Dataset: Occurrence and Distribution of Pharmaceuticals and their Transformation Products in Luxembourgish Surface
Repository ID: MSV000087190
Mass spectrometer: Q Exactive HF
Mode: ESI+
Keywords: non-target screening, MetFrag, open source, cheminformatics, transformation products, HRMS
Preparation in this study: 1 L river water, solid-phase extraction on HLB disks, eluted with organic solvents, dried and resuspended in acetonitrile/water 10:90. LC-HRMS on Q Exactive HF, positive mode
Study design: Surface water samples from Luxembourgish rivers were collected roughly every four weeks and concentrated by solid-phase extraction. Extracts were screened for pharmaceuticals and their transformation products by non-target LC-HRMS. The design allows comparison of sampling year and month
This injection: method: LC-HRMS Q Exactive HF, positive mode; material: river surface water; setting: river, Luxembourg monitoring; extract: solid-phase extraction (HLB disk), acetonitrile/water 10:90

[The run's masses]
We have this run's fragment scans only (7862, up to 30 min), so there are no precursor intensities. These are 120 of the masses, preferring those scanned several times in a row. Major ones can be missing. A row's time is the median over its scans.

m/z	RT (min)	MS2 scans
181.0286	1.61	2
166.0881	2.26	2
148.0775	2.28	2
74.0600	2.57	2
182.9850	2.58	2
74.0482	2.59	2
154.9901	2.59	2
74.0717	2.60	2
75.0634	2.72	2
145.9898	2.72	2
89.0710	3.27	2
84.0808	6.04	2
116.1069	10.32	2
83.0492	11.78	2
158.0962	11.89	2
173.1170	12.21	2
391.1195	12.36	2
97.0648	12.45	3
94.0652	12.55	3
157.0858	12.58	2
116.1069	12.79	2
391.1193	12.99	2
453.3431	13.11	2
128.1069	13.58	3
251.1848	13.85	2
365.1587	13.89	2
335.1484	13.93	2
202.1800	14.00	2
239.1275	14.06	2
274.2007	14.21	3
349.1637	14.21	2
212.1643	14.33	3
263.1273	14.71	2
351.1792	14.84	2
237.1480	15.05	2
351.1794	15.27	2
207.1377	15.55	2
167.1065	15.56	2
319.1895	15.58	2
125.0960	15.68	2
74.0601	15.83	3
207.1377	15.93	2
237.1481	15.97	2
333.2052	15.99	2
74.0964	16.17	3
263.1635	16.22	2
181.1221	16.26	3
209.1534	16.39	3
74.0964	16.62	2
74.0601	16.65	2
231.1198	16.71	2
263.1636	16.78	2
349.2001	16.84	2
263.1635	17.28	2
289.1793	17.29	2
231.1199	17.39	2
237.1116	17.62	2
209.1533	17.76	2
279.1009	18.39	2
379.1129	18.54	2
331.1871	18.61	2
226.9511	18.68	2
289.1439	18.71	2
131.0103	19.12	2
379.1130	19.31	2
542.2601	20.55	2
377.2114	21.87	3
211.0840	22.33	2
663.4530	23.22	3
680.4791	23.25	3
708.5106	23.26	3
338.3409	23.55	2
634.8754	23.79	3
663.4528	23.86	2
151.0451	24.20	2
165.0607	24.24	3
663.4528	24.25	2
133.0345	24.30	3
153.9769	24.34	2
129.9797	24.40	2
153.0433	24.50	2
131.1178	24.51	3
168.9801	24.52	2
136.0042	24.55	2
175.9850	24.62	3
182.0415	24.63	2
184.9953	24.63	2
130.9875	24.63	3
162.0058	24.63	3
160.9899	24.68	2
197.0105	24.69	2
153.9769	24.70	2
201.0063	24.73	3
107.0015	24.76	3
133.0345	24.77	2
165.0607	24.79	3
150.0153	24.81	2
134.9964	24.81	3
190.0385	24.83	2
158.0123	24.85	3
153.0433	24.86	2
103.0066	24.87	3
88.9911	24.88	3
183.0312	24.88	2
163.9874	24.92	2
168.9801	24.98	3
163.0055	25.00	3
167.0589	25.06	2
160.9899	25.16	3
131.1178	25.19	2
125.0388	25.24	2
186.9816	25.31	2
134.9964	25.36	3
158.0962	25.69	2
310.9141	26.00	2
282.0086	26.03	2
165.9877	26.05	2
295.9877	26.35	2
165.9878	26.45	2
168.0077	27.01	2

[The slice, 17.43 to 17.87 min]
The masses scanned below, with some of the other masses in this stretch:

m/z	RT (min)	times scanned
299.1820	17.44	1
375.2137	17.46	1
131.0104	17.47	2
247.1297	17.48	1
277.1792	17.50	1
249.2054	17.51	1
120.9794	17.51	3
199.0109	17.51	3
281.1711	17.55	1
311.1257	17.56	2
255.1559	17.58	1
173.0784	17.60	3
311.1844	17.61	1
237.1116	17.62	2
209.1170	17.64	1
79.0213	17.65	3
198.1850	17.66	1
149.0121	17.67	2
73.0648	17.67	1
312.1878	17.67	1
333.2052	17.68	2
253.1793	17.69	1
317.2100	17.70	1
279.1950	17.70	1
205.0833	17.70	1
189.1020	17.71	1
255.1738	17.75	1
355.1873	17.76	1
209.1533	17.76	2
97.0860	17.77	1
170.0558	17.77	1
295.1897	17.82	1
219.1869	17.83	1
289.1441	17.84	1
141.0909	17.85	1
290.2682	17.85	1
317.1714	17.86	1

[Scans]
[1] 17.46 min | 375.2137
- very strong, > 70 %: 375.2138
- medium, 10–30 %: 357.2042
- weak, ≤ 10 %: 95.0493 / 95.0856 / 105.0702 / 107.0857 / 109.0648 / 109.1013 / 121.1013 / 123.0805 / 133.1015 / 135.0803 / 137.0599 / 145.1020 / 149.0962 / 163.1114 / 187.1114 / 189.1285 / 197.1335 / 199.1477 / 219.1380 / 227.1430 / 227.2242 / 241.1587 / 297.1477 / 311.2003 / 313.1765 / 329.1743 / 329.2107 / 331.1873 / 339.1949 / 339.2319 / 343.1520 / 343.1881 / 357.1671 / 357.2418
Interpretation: C20H32NaO5+; most likely C20H32O5 as [M+Na]+. No structure assigned. Confidence 0.97.
Peak assignments:
- 95.0493 C6H7O+
- 95.0856 C7H11+
- 105.0702 C8H9+
- 107.0857 C8H11+
- 109.0648 C7H9O+
- 109.1013 C8H13+
- 121.1013 C9H13+
- 123.0805 C8H11O+
- 133.1015 C10H13+
- 135.0803 C9H11O+
- 137.0599 C8H9O2+
- 145.1020 C11H13+
- 149.0962 C10H13O+
- 163.1114 C11H15O+
- 187.1114 C13H15O+
- 189.1285 C13H17O+ (loss of C7H15NaO4)
- 197.1335 C15H17+
- 199.1477 C15H19+
- 219.1380 C14H19O2+ (loss of C6H13NaO3)
- 241.1587 C17H21O+
- 313.1765 C18H26NaO3+ (loss of C2H6O2)
- 331.1873 C18H28NaO4+ (loss of C2H4O)
- 343.1881 C19H28NaO4+ (loss of CH4O)
- 357.2042 C20H30NaO4+ (loss of H2O)
- 375.2138 precursor

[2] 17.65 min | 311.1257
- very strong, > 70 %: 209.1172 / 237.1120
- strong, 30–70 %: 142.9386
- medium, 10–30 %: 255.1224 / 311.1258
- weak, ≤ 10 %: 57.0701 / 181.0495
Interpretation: Tentative composition C17H20NaO4+. Another ion of the same compound would help confirm this. Confidence 0.51.
Peak assignments:
- 57.0701 C4H9+
- 181.0495 C9H9O4+ (loss of C8H11Na)
- 209.1172 C12H17O3+ (loss of C5H3NaO)
- 237.1120 C13H17O4+ (loss of C4H3Na)
- 311.1258 precursor

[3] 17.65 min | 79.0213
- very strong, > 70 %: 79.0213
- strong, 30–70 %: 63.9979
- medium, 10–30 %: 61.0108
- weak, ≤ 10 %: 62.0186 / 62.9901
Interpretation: C2H6OS, seen as [M+H]+; assigned to Dimethyl sulfoxide, C[S+](C)[O-]. Confidence 0.90.
Peak assignments:
- 61.0108 C2H5S+ (loss of H2O)
- 62.9901 CH3OS+ (loss of CH4)
- 79.0213 precursor
Candidates for C2H6OS [M+H]+, with the chance of each:
- Dimethyl sulfoxide, C[S+](C)[O-] 0.90
- something else 0.10

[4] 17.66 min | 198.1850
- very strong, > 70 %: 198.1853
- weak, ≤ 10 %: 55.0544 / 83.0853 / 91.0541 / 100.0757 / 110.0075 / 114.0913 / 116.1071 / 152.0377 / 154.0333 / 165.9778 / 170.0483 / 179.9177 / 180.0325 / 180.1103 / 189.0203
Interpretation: The ion is C12H24NO+. A better scan would help confirm this.

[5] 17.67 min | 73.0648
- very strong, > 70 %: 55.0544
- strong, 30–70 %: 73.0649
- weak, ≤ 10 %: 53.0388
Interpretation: C4H9O+; most likely C4H8O as [M+H]+. No structure assigned. Confidence 0.95. Likely class: Organooxygen compounds.
Peak assignments:
- 55.0544 C4H7+ (loss of H2O)
- 73.0649 precursor
Candidates for C4H8O [M+H]+, with the chance of each:
- Butanone, CCC(C)=O 0.47
- 2-methylpropanal, CC(C)C=O 0.11
- something else 0.42

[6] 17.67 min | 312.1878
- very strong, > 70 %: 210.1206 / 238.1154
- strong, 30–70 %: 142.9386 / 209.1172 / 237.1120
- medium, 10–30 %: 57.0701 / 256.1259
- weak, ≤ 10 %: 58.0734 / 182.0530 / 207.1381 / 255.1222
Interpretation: Precursor loses C4H8 to 256.1259. Low-mass fragments fit 57.0701 C4H9+.

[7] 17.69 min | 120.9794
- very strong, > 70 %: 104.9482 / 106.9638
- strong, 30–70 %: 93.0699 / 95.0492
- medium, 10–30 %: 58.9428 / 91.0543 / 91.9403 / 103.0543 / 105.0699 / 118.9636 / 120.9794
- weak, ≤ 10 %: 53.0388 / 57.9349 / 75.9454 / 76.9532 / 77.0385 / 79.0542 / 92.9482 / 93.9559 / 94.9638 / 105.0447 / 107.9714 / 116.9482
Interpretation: Reads as nickel adduct ion (NiC2H7O2+). Confidence 0.88.

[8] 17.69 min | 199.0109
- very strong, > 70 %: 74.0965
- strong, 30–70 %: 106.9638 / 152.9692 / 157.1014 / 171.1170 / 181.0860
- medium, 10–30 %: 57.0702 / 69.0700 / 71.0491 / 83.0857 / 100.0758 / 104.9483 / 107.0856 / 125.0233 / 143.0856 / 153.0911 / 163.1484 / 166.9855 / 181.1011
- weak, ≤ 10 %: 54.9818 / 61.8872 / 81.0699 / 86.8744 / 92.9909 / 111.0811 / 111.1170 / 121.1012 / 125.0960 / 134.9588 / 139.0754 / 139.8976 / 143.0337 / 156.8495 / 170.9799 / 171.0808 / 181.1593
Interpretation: Reads as nickel adduct ion (NiC4H13O5+). Confidence 0.73.

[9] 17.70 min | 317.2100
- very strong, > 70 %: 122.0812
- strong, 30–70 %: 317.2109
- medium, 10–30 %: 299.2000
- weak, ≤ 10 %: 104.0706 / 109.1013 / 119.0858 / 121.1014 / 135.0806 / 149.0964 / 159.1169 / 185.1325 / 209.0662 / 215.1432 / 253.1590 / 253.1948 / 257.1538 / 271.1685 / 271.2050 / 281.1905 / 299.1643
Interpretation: Tentative composition C20H29O3+.

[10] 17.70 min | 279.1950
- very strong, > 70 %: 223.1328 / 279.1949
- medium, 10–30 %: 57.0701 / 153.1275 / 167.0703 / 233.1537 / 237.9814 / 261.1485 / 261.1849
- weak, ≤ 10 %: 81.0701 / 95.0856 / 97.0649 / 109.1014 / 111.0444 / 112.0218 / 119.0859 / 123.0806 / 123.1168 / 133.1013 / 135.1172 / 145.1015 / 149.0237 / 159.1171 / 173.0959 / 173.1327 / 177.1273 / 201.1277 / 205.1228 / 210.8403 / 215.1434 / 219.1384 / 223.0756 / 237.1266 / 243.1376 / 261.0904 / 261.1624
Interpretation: C17H27O3+; most likely C17H26O3 as [M+H]+. No structure assigned. Confidence 0.75.
Peak assignments:
- 57.0701 C4H9+
- 81.0701 C6H9+ (loss of C11H18O3)
- 95.0856 C7H11+ (loss of C10H16O3)
- 97.0649 C6H9O+ (loss of C11H18O2)
- 109.1014 C8H13+ (loss of C9H14O3)
- 111.0444 C6H7O2+ (loss of C11H20O)
- 119.0859 C9H11+ (loss of C8H16O3)
- 135.1172 C10H15+ (loss of C7H12O3)
- 153.1275 C10H17O+ (loss of C7H10O2)
- 159.1171 C12H15+ (loss of C5H12O3)
- 167.0703 C9H11O3+ (loss of C8H16)
- 177.1273 C12H17O+ (loss of C5H10O2)
- 205.1228 C13H17O2+ (loss of C4H10O)
- 215.1434 C15H19O+
- 219.1384 C14H19O2+ (loss of C3H8O)
- 223.1328 C13H19O3+ (loss of C4H8)
- 233.1537 C15H21O2+ (loss of C2H6O)
- 261.1849 C17H25O2+ (loss of H2O)
- 279.1949 precursor

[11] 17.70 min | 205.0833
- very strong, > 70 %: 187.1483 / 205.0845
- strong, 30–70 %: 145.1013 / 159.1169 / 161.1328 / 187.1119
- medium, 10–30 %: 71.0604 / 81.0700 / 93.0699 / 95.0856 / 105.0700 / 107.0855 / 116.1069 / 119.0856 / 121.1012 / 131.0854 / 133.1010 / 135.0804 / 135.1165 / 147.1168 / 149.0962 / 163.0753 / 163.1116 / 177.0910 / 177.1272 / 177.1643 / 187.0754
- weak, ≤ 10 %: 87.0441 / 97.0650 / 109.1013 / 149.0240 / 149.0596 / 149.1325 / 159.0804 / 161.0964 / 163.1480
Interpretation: The ion is C10H14NaO3+. Another ion of the same compound would help confirm this.

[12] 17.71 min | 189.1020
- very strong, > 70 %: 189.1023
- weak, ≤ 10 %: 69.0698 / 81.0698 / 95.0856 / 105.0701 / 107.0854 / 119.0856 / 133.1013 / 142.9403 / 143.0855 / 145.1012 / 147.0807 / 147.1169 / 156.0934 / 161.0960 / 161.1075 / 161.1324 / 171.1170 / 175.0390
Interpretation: Tentative composition C11H13N2O+. Confidence 0.79.
Peak assignments:
- 69.0698 C5H9+ (loss of C6H4N2O)
- 81.0698 C6H9+ (loss of C5H4N2O)
- 95.0856 C7H11+ (loss of C4H2N2O)
- 105.0701 C8H9+ (loss of C3H4N2O)
- 107.0854 C8H11+ (loss of C3H2N2O)
- 119.0856 C9H11+ (loss of C2H2N2O)
- 133.1013 C10H13+ (loss of CN2O)
- 147.0807 C10H11O+ (loss of CH2N2)
- 161.1075 C10H13N2+ (loss of CO)
- 189.1023 precursor
Candidates for C11H12N2O [M+H]+, with the chance of each:
- Antipyrine, Cc1cc(=O)n(-c2ccccc2)n1C 0.21
- something else 0.79

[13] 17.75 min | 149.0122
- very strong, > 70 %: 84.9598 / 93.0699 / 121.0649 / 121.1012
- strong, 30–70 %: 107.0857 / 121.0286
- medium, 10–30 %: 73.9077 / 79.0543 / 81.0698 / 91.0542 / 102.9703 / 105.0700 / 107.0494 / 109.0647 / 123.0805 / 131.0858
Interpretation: Precursor loses C2H6O to 102.9703.

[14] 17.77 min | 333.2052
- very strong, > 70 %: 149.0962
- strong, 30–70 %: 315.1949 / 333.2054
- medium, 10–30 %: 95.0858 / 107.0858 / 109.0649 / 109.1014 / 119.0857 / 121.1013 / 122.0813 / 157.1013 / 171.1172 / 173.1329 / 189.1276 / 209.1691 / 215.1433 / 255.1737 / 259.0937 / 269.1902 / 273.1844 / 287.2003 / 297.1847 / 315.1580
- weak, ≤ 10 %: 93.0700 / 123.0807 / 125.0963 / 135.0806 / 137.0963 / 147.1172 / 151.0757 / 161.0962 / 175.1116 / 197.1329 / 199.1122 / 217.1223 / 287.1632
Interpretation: The ion is C20H29O4+. Confidence 0.99.
Peak assignments:
- 93.0700 C7H9+
- 95.0858 C7H11+
- 107.0858 C8H11+
- 109.0649 C7H9O+
- 109.1014 C8H13+
- 119.0857 C9H11+
- 121.1013 C9H13+
- 123.0807 C8H11O+
- 125.0963 C8H13O+
- 135.0806 C9H11O+ (loss of C11H18O3)
- 137.0963 C9H13O+ (loss of C11H16O3)
- 147.1172 C11H15+ (loss of C9H14O4)
- 149.0962 C10H13O+ (loss of C10H16O3)
- 151.0757 C9H11O2+ (loss of C11H18O2)
- 157.1013 C12H13+ (loss of C8H16O4)
- 161.0962 C11H13O+ (loss of C9H16O3)
- 171.1172 C13H15+ (loss of C7H14O4)
- 173.1329 C13H17+ (loss of C7H12O4)
- 175.1116 C12H15O+ (loss of C8H14O3)
- 189.1276 C13H17O+ (loss of C7H12O3)
- 197.1329 C15H17+ (loss of C5H12O4)
- 199.1122 C14H15O+ (loss of C6H14O3)
- 215.1433 C15H19O+ (loss of C5H10O3)
- 217.1223 C14H17O2+ (loss of C6H12O2)
- 255.1737 C18H23O+ (loss of C2H6O3)
- 269.1902 C19H25O+ (loss of CH2O2 + H2O)
- 273.1844 C18H25O2+ (loss of C2H4O2)
- 287.1632 C18H23O3+ (loss of C2H6O)
- 287.2003 C19H27O2+ (loss of CH2O2)
- 297.1847 C20H25O2+ (loss of 2 H2O)
- 315.1949 C20H27O3+ (loss of H2O)
- 333.2054 precursor

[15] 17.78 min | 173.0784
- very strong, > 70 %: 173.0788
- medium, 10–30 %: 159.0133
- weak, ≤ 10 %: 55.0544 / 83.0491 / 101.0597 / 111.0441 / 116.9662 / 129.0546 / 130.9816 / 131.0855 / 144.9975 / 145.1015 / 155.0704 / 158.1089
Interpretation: Tentative composition C6H14NaO4+. Another ion of the same compound would help confirm this.

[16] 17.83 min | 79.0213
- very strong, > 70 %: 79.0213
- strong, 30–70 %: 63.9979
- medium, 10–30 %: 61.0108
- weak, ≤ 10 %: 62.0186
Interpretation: C2H6OS, seen as [M+H]+; assigned to Dimethyl sulfoxide, C[S+](C)[O-]. Confidence 0.90.
Peak assignments:
- 61.0108 C2H5S+ (loss of H2O)
- 79.0213 precursor
Candidates for C2H6OS [M+H]+, with the chance of each:
- Dimethyl sulfoxide, C[S+](C)[O-] 0.90
- something else 0.10

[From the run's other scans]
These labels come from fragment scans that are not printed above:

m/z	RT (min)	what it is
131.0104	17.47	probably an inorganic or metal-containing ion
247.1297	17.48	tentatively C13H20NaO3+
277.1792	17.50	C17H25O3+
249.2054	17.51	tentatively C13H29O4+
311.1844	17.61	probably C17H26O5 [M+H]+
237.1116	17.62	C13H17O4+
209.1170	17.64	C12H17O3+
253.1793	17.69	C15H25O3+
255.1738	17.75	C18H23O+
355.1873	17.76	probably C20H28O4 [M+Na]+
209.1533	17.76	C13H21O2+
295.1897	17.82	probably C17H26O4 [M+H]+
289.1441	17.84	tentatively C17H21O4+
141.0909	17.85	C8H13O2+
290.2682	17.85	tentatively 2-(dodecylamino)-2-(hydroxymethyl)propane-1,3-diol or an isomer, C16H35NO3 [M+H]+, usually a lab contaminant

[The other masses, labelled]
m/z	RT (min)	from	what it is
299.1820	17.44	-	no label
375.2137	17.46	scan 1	probably C20H32O5 [M+Na]+
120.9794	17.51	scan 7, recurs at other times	probably a nickel adduct ion (perhaps background, or a peak's tail)
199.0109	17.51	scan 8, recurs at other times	probably a nickel adduct ion (perhaps background, or a peak's tail)
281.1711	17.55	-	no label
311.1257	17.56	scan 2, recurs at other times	tentatively C17H20NaO4+ (perhaps background, or a peak's tail)
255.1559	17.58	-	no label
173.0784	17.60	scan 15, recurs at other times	tentatively C6H14NaO4+ (perhaps background, or a peak's tail)
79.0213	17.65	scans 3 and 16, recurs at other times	Dimethyl sulfoxide, C2H6OS [M+H]+, usually a lab contaminant (perhaps background, or a peak's tail)
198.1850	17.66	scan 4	probably C12H24NO+
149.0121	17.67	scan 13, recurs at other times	no label (perhaps background, or a peak's tail)
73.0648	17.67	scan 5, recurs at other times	probably C4H8O [M+H]+ (perhaps background, or a peak's tail)
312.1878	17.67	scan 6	no label
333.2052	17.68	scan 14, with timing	probably [M+H]+ of the molecule that gives 355.1873 (C20H28O4)
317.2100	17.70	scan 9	tentatively C20H29O3+
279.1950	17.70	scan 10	probably C17H26O3 [M+H]+
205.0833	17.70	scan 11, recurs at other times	probably C10H14NaO3+ (perhaps background, or a peak's tail)
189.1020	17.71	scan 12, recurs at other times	tentatively C11H13N2O+ (perhaps background, or a peak's tail)
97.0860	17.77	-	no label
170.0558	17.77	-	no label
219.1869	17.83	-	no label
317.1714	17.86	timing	probably [M+Na]+ of the molecule that gives 295.1897 (C17H26O4)

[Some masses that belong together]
- At 17.76 min, 2 masses probably come from one molecule, C20H28O4: 355.1873 [M+Na]+ and 333.2052 [M+H]+.
- At 17.82 min, 2 masses probably come from one molecule, C17H26O4: 295.1897 [M+H]+ and 317.1714 [M+Na]+.